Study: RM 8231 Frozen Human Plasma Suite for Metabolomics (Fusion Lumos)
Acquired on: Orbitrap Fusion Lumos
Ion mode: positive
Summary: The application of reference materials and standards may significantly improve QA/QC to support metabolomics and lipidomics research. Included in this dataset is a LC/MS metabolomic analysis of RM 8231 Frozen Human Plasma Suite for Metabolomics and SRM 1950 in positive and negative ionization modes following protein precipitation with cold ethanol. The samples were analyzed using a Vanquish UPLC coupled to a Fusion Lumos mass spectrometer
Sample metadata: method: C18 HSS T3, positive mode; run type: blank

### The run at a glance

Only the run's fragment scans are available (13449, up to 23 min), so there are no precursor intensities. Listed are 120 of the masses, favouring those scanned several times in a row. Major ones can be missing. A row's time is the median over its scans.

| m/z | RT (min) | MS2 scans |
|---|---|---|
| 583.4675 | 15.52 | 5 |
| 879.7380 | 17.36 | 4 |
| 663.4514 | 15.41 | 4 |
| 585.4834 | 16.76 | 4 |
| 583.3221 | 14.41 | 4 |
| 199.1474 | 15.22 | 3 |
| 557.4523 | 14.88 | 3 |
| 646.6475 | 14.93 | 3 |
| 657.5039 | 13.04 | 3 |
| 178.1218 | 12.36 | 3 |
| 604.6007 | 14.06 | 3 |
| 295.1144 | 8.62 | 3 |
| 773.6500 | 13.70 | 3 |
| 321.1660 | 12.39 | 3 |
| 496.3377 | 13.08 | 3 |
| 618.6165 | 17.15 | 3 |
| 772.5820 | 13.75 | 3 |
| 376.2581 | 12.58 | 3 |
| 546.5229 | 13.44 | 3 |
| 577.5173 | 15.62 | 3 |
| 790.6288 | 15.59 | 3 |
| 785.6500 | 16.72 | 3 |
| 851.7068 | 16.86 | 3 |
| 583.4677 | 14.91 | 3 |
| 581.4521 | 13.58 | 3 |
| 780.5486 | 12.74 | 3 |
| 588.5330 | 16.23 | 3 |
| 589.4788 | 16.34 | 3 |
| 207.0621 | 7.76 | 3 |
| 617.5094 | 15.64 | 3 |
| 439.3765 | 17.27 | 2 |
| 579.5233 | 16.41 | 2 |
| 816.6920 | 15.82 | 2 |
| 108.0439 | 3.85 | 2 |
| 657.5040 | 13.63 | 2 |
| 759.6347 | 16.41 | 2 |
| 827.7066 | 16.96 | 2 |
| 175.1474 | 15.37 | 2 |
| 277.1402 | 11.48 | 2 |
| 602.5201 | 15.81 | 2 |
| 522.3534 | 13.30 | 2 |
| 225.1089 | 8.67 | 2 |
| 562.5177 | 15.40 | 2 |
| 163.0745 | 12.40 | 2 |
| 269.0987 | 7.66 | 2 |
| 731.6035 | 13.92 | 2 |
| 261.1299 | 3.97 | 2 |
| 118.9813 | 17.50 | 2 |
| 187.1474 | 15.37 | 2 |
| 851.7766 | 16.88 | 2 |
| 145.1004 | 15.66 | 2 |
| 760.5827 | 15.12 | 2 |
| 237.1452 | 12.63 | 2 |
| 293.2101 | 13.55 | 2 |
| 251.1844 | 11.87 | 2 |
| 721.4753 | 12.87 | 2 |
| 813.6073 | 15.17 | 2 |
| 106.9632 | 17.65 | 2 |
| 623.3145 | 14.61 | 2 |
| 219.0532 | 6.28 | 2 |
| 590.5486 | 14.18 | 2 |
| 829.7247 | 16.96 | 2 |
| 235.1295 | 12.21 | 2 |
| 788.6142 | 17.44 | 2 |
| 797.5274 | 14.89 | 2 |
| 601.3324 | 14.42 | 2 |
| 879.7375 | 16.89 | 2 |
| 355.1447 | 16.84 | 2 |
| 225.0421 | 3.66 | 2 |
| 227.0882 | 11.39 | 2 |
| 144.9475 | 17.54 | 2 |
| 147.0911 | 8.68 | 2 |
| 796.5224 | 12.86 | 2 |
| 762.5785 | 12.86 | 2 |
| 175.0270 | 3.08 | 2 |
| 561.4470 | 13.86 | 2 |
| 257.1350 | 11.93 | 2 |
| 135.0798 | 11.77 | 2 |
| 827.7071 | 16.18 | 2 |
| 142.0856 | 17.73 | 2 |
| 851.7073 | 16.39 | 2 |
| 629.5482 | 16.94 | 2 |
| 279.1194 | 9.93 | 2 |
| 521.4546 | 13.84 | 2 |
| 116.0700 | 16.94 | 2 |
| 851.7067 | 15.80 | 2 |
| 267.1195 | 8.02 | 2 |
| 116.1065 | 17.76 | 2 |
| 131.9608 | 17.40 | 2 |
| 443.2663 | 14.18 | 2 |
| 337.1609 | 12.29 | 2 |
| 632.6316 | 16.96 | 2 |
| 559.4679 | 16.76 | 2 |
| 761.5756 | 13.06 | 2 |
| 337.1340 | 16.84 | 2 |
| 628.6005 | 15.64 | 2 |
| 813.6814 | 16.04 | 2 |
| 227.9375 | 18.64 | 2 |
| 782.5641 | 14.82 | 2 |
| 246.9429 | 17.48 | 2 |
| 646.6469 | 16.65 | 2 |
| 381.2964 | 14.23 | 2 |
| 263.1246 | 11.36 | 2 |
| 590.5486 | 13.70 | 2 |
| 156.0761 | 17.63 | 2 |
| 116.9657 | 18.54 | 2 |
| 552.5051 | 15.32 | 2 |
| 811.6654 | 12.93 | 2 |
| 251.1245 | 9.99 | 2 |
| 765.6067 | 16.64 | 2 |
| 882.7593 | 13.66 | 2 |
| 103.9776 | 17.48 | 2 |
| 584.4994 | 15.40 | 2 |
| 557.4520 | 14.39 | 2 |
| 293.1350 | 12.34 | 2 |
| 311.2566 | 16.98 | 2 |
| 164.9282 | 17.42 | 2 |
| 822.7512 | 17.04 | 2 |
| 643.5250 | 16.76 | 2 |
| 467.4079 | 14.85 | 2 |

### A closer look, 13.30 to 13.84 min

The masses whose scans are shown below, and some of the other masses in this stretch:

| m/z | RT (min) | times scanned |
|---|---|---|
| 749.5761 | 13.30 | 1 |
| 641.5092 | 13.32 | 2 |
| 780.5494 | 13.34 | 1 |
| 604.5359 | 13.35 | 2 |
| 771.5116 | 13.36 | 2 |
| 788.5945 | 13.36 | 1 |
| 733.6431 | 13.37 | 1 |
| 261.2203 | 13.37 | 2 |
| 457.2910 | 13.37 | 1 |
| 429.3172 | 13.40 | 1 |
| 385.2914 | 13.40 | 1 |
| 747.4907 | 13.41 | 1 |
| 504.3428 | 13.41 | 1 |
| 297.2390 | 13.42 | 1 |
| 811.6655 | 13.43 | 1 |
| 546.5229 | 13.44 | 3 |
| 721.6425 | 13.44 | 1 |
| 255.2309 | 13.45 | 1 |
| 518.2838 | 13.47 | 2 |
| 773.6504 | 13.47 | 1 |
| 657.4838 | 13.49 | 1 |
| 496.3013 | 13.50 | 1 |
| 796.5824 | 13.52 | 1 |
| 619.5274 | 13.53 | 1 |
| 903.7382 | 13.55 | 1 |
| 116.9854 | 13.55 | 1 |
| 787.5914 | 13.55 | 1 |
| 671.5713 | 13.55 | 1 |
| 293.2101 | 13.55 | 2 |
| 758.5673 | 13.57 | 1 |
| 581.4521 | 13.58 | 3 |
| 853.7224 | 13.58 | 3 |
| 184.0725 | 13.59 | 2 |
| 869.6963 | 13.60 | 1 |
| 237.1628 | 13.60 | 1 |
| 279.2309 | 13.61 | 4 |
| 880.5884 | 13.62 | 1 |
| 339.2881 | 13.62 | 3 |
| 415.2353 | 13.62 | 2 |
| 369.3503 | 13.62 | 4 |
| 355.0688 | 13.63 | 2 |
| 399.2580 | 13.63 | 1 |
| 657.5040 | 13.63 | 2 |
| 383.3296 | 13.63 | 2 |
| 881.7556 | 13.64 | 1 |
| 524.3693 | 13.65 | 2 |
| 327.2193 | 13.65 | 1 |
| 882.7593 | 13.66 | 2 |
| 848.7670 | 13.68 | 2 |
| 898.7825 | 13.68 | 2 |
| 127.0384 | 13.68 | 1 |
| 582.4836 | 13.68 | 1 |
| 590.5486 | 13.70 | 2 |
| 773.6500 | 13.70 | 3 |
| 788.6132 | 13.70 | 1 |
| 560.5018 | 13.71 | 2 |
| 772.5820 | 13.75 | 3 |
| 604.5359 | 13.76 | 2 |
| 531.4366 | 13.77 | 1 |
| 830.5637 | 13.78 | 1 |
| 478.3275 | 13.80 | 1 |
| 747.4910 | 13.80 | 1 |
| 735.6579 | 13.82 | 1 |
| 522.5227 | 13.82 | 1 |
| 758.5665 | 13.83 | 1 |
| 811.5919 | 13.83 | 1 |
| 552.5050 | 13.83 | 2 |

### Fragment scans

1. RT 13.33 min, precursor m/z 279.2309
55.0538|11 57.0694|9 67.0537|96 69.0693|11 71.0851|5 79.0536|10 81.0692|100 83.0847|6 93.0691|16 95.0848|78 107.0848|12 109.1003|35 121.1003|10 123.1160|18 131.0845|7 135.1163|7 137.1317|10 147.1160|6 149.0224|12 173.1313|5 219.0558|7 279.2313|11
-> The ion is C18H31O2+. (p = 1.00).
Assigned peaks:
279.2313 = precursor
147.1160 = C11H15+
137.1317 = C10H17+
135.1163 = C10H15+
131.0845 = C10H11+
123.1160 = C9H15+
121.1003 = C9H13+
109.1003 = C8H13+
107.0848 = C8H11+
95.0848 = C7H11+
93.0691 = C7H9+
83.0847 = C6H11+
81.0692 = C6H9+
79.0536 = C6H7+
71.0851 = C5H11+
69.0693 = C5H9+
67.0537 = C5H7+
57.0694 = C4H9+
55.0538 = C4H7+

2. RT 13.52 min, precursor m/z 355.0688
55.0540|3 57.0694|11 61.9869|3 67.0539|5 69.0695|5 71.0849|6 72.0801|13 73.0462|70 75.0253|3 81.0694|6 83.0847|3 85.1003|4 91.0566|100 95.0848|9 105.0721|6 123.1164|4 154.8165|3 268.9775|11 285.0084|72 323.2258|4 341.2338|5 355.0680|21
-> Reads as metal adduct ion. (p = 0.97)

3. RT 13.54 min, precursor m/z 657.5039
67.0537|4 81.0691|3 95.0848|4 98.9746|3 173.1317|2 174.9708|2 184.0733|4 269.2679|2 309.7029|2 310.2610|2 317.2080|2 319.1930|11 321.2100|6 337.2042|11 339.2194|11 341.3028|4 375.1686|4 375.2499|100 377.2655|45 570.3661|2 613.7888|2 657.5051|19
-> Tentative composition C39H70NaO6+.
Assigned peaks:
657.5051 = precursor
377.2655 = C23H37O4+
375.2499 = C23H35O4+
341.3028 = C21H41O3+
67.0537 = C5H7+

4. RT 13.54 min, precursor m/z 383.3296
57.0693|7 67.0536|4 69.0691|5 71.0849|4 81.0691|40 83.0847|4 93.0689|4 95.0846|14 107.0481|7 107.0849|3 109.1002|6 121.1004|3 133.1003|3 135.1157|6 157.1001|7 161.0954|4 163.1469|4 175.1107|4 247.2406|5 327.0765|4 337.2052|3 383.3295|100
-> [M+H]+ of C27H42O; a weak lead is 3,5-cholestadien-7-one, CC(C)CCCC(C)C1CCC2C3C(=O)C=C4C=CCCC4(C)C3CCC12C or something close to it. (p = 0.51). Likely class: Steroids and steroid derivatives.
Assigned peaks:
383.3295 = precursor
247.2406 = C18H31+
175.1107 = C12H15O+
163.1469 = C12H19+
161.0954 = C11H13O+
157.1001 = C12H13+
135.1157 = C10H15+
133.1003 = C10H13+
121.1004 = C9H13+
109.1002 = C8H13+
107.0849 = C8H11+
107.0481 = C7H7O+
95.0846 = C7H11+
93.0689 = C7H9+
83.0847 = C6H11+
81.0691 = C6H9+
71.0849 = C5H11+
69.0691 = C5H9+
67.0536 = C5H7+
57.0693 = C4H9+
Chance of each structure for C27H42O [M+H]+:
3,5-cholestadien-7-one, CC(C)CCCC(C)C1CCC2C3C(=O)C=C4C=CCCC4(C)C3CCC12C 41%
CC(C)CCCC(C)C1CCC2C3=CC=C4CC(=O)CCC4(C)C3CCC21C 20%
CC(C)CCCC(C)C1CCC2C3=CC(=O)C4CC=CCC4(C)C3CCC21C 6%
none of these 33%

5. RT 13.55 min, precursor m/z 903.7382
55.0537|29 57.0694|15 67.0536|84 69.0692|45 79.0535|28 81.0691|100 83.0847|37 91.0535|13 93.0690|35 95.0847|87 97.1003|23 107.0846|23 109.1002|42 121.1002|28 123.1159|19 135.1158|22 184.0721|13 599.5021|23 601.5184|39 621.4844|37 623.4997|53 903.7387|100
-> Ion C57H100NaO6+, likely [M+Na]+ of C57H100O6; structure open. (p = 0.90).
Assigned peaks:
903.7387 = precursor
623.4997 = C41H67O4+
621.4844 = C41H65O4+
135.1158 = C10H15+
123.1159 = C9H15+
121.1002 = C9H13+
109.1002 = C8H13+
107.0846 = C8H11+
97.1003 = C7H13+
95.0847 = C7H11+
93.0690 = C7H9+
91.0535 = C7H7+
83.0847 = C6H11+
81.0691 = C6H9+
79.0535 = C6H7+
69.0692 = C5H9+
67.0536 = C5H7+
57.0694 = C4H9+
55.0537 = C4H7+

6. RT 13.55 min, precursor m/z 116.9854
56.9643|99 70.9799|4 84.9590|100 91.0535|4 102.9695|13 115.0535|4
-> Reads as inorganic or metal-containing ion. (p = 0.80)

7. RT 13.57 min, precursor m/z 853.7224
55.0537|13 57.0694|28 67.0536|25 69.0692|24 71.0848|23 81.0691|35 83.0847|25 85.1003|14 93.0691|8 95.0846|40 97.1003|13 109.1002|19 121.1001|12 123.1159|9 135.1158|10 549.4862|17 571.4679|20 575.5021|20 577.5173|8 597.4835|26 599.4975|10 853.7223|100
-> Ion C53H98NaO6+, likely [M+Na]+ of C53H98O6; structure open. (p = 0.91).
Assigned peaks:
853.7223 = precursor
571.4679 = C37H63O4+
135.1158 = C10H15+
123.1159 = C9H15+
121.1001 = C9H13+
109.1002 = C8H13+
97.1003 = C7H13+
95.0846 = C7H11+
93.0691 = C7H9+
85.1003 = C6H13+
83.0847 = C6H11+
81.0691 = C6H9+
71.0848 = C5H11+
69.0692 = C5H9+
67.0536 = C5H7+
57.0694 = C4H9+
55.0537 = C4H7+

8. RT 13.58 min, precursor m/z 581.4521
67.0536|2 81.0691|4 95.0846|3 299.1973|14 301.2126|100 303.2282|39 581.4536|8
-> Ion C36H62NaO4+, likely [M+Na]+ of C36H62O4; structure open. (p = 0.89). Likely class: Fatty Acyls.
Assigned peaks:
581.4536 = precursor
303.2282 = C18H32NaO2+
301.2126 = C18H30NaO2+
299.1973 = C20H27O2+
Chance of each structure for C36H62O4 [M+Na]+:
FAHFA 18:2/18:2, CCCCCC=CCC=CCCCCCCCC(=O)OC(C=CCC=CCCCCC)CCCCCCC(=O)O 26%
Ricinoleic acid-C18:3, CCCCCC=CCC=CCC=CCCCCC(=O)OC(CC=CCCCCCCCC(=O)O)CCCCCC 20%
CCCCCC=CCC=CCCCCCCCC(=O)OC(C=CC=CCCCCCCCC(=O)O)CCCCC 11%
CCCCCC=CCC=CCCCCCCCC(=O)OC(CC=CCC=CCCCCCCCC(=O)O)CCC 4%
CCCCCC=CC=CC(CCCCCCCC(=O)O)OC(=O)CCCCCCCC=CCC=CCCCCC 4%
none of these 35%

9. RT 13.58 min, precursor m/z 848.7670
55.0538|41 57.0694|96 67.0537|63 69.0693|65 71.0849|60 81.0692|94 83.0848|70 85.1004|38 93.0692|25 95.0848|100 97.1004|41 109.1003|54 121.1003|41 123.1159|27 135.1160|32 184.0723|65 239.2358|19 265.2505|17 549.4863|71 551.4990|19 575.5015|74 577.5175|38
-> The ion is best explained as C53H102NO6+.
Assigned peaks:
551.4990 = C35H67O4+
265.2505 = C18H33O+
239.2358 = C16H31O+
135.1160 = C10H15+
123.1159 = C9H15+
121.1003 = C9H13+
109.1003 = C8H13+
97.1004 = C7H13+
95.0848 = C7H11+
93.0692 = C7H9+
85.1004 = C6H13+
83.0848 = C6H11+
81.0692 = C6H9+
71.0849 = C5H11+
69.0693 = C5H9+
67.0537 = C5H7+
57.0694 = C4H9+
55.0538 = C4H7+

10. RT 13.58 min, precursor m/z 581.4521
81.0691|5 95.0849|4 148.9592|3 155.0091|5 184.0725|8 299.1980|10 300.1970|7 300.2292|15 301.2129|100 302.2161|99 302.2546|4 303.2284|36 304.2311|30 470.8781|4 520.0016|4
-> Tentative composition C36H62NaO4+. This scan alone may not settle the call.

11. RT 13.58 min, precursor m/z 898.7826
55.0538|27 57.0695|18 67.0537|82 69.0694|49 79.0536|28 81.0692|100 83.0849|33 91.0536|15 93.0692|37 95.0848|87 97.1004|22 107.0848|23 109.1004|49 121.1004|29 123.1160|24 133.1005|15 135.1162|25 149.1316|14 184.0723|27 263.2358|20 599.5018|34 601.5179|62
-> triacylglycerol; TG 54:5; C57H100O6; [M+NH4]+.
Assigned peaks:
263.2358 = C18H31O+
149.1316 = C11H17+
135.1162 = C10H15+
133.1005 = C10H13+
123.1160 = C9H15+
121.1004 = C9H13+
109.1004 = C8H13+
107.0848 = C8H11+
97.1004 = C7H13+
95.0848 = C7H11+
93.0692 = C7H9+
91.0536 = C7H7+
83.0849 = C6H11+
81.0692 = C6H9+
79.0536 = C6H7+
69.0694 = C5H9+
67.0537 = C5H7+
57.0695 = C4H9+
55.0538 = C4H7+

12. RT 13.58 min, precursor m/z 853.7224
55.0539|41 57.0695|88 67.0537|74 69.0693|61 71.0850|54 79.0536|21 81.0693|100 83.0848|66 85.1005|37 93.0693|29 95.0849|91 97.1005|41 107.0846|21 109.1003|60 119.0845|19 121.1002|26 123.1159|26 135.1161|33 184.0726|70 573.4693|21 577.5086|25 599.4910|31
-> Fragments with one fitting formula: 135.1161 C10H15+, 123.1159 C9H15+, 121.1002 C9H13+, 119.0845 C9H11+, 109.1003 C8H13+, 107.0846 C8H11+, 97.1005 C7H13+, 95.0849 C7H11+, 93.0693 C7H9+, 85.1005 C6H13+, 83.0848 C6H11+, 81.0693 C6H9+, 79.0536 C6H7+, 71.0850 C5H11+, 69.0693 C5H9+, 67.0537 C5H7+, 57.0695 C4H9+, 55.0539 C4H7+. No confident formula. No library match.

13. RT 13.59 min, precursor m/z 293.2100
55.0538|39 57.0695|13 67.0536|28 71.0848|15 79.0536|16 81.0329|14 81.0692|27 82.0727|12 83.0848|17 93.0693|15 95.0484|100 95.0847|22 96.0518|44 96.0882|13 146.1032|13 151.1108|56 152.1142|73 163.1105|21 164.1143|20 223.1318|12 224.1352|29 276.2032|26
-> The ion is C18H29O3+. (p = 0.99).
Assigned peaks:
223.1318 = C13H19O3+
163.1105 = C11H15O+
151.1108 = C10H15O+
95.0847 = C7H11+
95.0484 = C6H7O+
93.0693 = C7H9+
83.0848 = C6H11+
81.0692 = C6H9+
81.0329 = C5H5O+
79.0536 = C6H7+
71.0848 = C5H11+
67.0536 = C5H7+
57.0695 = C4H9+
55.0538 = C4H7+

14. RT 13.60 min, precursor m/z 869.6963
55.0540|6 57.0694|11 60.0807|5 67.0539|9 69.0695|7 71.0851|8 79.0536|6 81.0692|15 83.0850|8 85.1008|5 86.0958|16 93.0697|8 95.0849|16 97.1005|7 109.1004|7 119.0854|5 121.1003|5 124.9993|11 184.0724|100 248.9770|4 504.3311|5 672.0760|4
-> Fragments with one fitting formula: 121.1003 C9H13+, 109.1004 C8H13+, 97.1005 C7H13+, 95.0849 C7H11+, 93.0697 C7H9+, 86.0958 C5H12N+, 83.0850 C6H11+, 81.0692 C6H9+, 79.0536 C6H7+, 71.0851 C5H11+, 69.0695 C5H9+, 67.0539 C5H7+, 60.0807 C3H10N+, 57.0694 C4H9+, 55.0540 C4H7+. No confident formula. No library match.

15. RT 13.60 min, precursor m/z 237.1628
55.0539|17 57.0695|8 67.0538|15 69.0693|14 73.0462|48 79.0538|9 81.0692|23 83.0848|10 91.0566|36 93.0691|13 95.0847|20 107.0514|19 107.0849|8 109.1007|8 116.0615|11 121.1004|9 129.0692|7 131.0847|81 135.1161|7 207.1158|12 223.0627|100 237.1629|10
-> Reads as aluminium adduct ion (AlC11H25NONa+). (p = 0.68)

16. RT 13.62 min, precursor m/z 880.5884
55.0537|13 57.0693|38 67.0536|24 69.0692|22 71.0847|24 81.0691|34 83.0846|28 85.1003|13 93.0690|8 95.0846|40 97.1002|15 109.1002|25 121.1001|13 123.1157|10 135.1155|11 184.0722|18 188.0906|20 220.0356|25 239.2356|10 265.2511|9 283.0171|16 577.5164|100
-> Ion C45H87NO13P+, likely [M+H]+ of C45H86NO13P; structure open. (p = 0.99).
Assigned peaks:
577.5164 = C37H69O4+
265.2511 = C18H33O+
239.2356 = C16H31O+
220.0356 = C7H11NO5P+
188.0906 = C8H14NO4+
184.0722 = C5H15NO4P+
135.1155 = C10H15+
123.1157 = C9H15+
121.1001 = C9H13+
109.1002 = C8H13+
97.1002 = C7H13+
95.0846 = C7H11+
93.0690 = C7H9+
85.1003 = C6H13+
83.0846 = C6H11+
81.0691 = C6H9+
71.0847 = C5H11+
69.0692 = C5H9+
67.0536 = C5H7+
57.0693 = C4H9+
55.0537 = C4H7+

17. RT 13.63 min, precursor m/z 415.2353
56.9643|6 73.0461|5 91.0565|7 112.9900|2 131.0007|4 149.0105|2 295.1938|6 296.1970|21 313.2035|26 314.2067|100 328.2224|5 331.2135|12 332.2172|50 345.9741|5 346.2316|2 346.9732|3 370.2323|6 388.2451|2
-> Formula candidates: C18H41O6P2+, score 0.19. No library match.

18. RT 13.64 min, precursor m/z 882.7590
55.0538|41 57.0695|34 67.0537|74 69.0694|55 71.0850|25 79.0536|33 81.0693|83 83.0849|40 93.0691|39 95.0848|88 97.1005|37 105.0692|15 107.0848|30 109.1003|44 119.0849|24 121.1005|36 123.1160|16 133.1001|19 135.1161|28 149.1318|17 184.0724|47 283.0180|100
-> Fragments with one fitting formula: 149.1318 C11H17+, 135.1161 C10H15+, 133.1001 C10H13+, 123.1160 C9H15+, 121.1005 C9H13+, 119.0849 C9H11+, 109.1003 C8H13+, 107.0848 C8H11+, 105.0692 C8H9+, 97.1005 C7H13+, 95.0848 C7H11+, 93.0691 C7H9+, 83.0849 C6H11+, 81.0693 C6H9+, 79.0536 C6H7+, 71.0850 C5H11+, 69.0694 C5H9+, 67.0537 C5H7+, 57.0695 C4H9+, 55.0538 C4H7+. No confident formula. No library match.

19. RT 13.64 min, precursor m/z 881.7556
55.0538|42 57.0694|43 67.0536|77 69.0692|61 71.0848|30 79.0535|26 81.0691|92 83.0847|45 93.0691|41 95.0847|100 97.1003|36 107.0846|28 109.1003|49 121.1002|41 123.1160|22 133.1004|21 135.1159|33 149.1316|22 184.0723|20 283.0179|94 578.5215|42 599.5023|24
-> Tentative composition C55H102NaO6+.
Assigned peaks:
149.1316 = C11H17+
135.1159 = C10H15+
133.1004 = C10H13+
123.1160 = C9H15+
121.1002 = C9H13+
109.1003 = C8H13+
107.0846 = C8H11+
97.1003 = C7H13+
95.0847 = C7H11+
93.0691 = C7H9+
83.0847 = C6H11+
81.0691 = C6H9+
79.0535 = C6H7+
71.0848 = C5H11+
69.0692 = C5H9+
67.0536 = C5H7+
57.0694 = C4H9+
55.0538 = C4H7+

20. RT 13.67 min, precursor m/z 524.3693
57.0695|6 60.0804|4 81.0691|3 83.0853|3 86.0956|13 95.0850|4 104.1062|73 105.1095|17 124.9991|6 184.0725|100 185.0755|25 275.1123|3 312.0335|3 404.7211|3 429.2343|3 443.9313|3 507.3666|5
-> lysophosphatidylcholine; LPC 18:0; C26H54NO7P; [M+H]+.
Assigned peaks:
184.0725 = C5H15NO4P+
124.9991 = C2H6O4P+
104.1062 = C5H14NO+
86.0956 = C5H12N+
57.0695 = C4H9+

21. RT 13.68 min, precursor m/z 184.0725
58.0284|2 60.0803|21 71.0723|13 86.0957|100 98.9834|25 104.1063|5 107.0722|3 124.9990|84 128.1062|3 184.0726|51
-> The ion is C5H15NO4P+. May be an in-source fragment. (p = 1.00).
Assigned peaks:
184.0726 = precursor
124.9990 = C2H6O4P+
104.1063 = C5H14NO+
98.9834 = H4O4P+
86.0957 = C5H12N+
60.0803 = C3H10N+

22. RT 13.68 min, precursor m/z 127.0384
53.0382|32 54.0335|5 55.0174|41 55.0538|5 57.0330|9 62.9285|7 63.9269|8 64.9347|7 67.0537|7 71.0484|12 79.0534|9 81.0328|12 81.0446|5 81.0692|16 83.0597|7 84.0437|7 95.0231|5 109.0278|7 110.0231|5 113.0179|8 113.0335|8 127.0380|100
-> The ion is C6H7O3+. (p = 0.99).
Assigned peaks:
127.0380 = precursor
109.0278 = C6H5O2+
81.0328 = C5H5O+
71.0484 = C4H7O+
57.0330 = C3H5O+
55.0538 = C4H7+
55.0174 = C3H3O+
53.0382 = C4H5+

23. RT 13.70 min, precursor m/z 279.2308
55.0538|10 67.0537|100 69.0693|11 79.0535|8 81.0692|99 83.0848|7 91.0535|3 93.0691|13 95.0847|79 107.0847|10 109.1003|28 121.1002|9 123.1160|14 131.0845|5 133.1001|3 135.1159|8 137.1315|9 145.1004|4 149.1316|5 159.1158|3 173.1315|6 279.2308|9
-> The ion is C18H31O2+. (p = 1.00).
Assigned peaks:
279.2308 = precursor
149.1316 = C11H17+
137.1315 = C10H17+
135.1159 = C10H15+
131.0845 = C10H11+
123.1160 = C9H15+
121.1002 = C9H13+
109.1003 = C8H13+
107.0847 = C8H11+
95.0847 = C7H11+
93.0691 = C7H9+
83.0848 = C6H11+
81.0692 = C6H9+
79.0535 = C6H7+
69.0693 = C5H9+
67.0537 = C5H7+
55.0538 = C4H7+

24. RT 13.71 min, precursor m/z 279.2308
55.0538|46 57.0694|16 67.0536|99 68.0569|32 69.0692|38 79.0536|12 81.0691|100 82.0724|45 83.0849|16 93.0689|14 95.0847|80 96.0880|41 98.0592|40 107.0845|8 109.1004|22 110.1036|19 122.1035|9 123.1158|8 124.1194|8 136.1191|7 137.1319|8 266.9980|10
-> The ion is C18H31O2+. (p = 1.00).
Assigned peaks:
137.1319 = C10H17+
123.1158 = C9H15+
109.1004 = C8H13+
107.0845 = C8H11+
95.0847 = C7H11+
93.0689 = C7H9+
83.0849 = C6H11+
81.0691 = C6H9+
79.0536 = C6H7+
69.0692 = C5H9+
67.0536 = C5H7+
57.0694 = C4H9+
55.0538 = C4H7+

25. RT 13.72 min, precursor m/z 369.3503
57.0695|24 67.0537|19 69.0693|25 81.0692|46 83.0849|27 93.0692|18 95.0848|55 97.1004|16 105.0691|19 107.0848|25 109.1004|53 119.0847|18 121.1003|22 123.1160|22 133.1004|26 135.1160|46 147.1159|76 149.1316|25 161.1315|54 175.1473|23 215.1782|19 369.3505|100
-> The ion is C27H45+. (p = 1.00).
Assigned peaks:
369.3505 = precursor
215.1782 = C16H23+
175.1473 = C13H19+
161.1315 = C12H17+
149.1316 = C11H17+
147.1159 = C11H15+
135.1160 = C10H15+
133.1004 = C10H13+
123.1160 = C9H15+
121.1003 = C9H13+
119.0847 = C9H11+
109.1004 = C8H13+
107.0848 = C8H11+
105.0691 = C8H9+
97.1004 = C7H13+
95.0848 = C7H11+
93.0692 = C7H9+
83.0849 = C6H11+
81.0692 = C6H9+
69.0693 = C5H9+
67.0537 = C5H7+
57.0695 = C4H9+

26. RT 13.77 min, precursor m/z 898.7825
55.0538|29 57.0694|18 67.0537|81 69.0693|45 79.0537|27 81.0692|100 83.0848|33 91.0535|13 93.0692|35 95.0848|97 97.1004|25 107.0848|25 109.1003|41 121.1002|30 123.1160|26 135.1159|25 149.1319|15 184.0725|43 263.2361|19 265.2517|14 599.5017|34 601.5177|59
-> Lipid: TG 54:5 (C57H100O6, [M+NH4]+). Only the total of carbons and double bonds is known.
Assigned peaks:
149.1319 = C11H17+
135.1159 = C10H15+
123.1160 = C9H15+
121.1002 = C9H13+
109.1003 = C8H13+
107.0848 = C8H11+
97.1004 = C7H13+
95.0848 = C7H11+
93.0692 = C7H9+
91.0535 = C7H7+
83.0848 = C6H11+
81.0692 = C6H9+
79.0537 = C6H7+
69.0693 = C5H9+
67.0537 = C5H7+
57.0694 = C4H9+
55.0538 = C4H7+

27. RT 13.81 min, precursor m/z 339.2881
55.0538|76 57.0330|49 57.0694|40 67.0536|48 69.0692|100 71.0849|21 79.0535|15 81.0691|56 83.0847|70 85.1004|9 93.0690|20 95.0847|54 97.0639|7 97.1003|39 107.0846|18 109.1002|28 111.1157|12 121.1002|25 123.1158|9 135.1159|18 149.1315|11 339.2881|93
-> The ion is C21H39O3+. (p = 1.00). Likely class: Glycerolipids.
Assigned peaks:
339.2881 = precursor
149.1315 = C11H17+
135.1159 = C10H15+
123.1158 = C9H15+
121.1002 = C9H13+
111.1157 = C8H15+
109.1002 = C8H13+
107.0846 = C8H11+
97.1003 = C7H13+
97.0639 = C6H9O+
95.0847 = C7H11+
93.0690 = C7H9+
85.1004 = C6H13+
83.0847 = C6H11+
81.0691 = C6H9+
79.0535 = C6H7+
71.0849 = C5H11+
69.0692 = C5H9+
67.0536 = C5H7+
57.0694 = C4H9+
57.0330 = C3H5O+
55.0538 = C4H7+

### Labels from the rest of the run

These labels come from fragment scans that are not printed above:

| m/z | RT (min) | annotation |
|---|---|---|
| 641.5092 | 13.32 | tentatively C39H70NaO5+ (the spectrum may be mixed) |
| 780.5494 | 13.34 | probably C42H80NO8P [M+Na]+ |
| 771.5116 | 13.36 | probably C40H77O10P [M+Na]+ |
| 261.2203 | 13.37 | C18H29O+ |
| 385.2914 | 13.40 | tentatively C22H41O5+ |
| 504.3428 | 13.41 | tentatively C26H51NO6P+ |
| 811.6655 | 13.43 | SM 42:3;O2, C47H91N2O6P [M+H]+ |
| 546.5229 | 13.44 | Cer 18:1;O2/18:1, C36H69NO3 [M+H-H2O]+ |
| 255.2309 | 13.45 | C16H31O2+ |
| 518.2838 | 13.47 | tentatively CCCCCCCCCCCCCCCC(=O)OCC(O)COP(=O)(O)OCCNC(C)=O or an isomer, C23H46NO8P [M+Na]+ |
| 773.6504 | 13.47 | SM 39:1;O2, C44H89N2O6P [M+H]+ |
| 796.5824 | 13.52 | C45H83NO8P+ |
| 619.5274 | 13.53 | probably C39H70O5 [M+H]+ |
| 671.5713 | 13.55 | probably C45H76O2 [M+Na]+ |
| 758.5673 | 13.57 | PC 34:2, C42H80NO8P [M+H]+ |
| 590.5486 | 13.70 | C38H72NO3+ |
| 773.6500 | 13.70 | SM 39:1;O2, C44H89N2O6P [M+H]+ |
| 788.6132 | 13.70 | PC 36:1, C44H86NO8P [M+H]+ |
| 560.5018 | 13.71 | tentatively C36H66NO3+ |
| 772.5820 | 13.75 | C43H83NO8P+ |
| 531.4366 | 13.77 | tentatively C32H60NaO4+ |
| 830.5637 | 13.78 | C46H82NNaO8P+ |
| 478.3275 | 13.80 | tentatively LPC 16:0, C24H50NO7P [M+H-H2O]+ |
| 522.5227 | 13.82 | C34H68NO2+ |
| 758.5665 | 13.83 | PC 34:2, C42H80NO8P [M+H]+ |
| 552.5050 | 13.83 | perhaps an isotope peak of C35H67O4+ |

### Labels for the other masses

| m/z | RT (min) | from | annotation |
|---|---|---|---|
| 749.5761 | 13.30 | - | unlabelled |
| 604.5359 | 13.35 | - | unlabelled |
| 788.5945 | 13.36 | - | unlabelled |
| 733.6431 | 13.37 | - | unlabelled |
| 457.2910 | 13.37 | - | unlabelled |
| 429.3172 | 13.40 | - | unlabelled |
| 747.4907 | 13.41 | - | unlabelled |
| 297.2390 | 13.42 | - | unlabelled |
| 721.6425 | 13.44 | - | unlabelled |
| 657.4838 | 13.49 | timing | probably [M+K]+ of the molecule that gives 619.5274 (C39H70O5) |
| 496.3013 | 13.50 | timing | probably [M+H]+ of the molecule that gives 518.2838 (C23H46NO8P) |
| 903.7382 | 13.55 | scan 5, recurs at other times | probably C57H100O6 [M+Na]+ (perhaps background, or a peak's tail) |
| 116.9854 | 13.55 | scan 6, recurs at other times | probably an inorganic or metal-containing ion (perhaps background, or a peak's tail) |
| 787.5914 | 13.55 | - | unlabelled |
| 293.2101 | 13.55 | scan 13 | C18H29O3+ |
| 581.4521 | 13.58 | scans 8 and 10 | probably C36H62O4 [M+Na]+ |
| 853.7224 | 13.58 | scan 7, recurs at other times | probably C53H98O6 [M+Na]+ (perhaps background, or a peak's tail) |
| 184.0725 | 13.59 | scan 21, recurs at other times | C5H15NO4P+ (perhaps background, or a peak's tail) |
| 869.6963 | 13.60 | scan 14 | unlabelled |
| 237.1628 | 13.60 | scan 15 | probably an aluminium adduct ion |
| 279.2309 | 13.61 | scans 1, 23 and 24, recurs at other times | C18H31O2+ (perhaps background, or a peak's tail) |
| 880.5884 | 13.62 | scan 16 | probably C45H86NO13P [M+H]+ |
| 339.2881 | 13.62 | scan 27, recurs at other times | C21H39O3+ (perhaps background, or a peak's tail) |
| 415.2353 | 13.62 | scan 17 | unlabelled |
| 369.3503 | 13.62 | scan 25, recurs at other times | C27H45+ (perhaps background, or a peak's tail) |
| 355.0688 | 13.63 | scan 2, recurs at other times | probably a metal adduct ion (perhaps background, or a peak's tail) |
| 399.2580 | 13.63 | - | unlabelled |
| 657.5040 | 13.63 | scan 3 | tentatively C39H70NaO6+ |
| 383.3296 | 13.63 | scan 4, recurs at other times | tentatively 3,5-cholestadien-7-one or an isomer, C27H42O [M+H]+ (perhaps background, or a peak's tail) |
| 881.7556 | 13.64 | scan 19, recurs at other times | tentatively C55H102NaO6+ (perhaps background, or a peak's tail) |
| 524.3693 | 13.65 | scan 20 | LPC 18:0, C26H54NO7P [M+H]+ |
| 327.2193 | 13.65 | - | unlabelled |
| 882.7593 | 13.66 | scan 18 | unlabelled |
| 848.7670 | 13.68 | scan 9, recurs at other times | C53H102NO6+ (perhaps background, or a peak's tail) |
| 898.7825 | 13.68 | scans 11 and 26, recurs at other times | TG 54:5, C57H100O6 [M+NH4]+ (perhaps background, or a peak's tail) |
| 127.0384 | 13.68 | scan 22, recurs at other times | C6H7O3+ (perhaps background, or a peak's tail) |
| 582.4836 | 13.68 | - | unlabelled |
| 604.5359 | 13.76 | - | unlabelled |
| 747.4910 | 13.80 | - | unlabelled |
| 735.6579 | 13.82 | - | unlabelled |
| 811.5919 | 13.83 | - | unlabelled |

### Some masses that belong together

- At 13.47 min, 2 masses probably come from one molecule, tentatively CCCCCCCCCCCCCCCC(=O)OCC(O)COP(=O)(O)OCCNC(C)=O or an isomer (C23H46NO8P): 518.2838 [M+Na]+ and 496.3013 [M+H]+.
- At 13.53 min, 2 masses probably come from one molecule, C39H70O5: 619.5274 [M+H]+ and 657.4838 [M+K]+.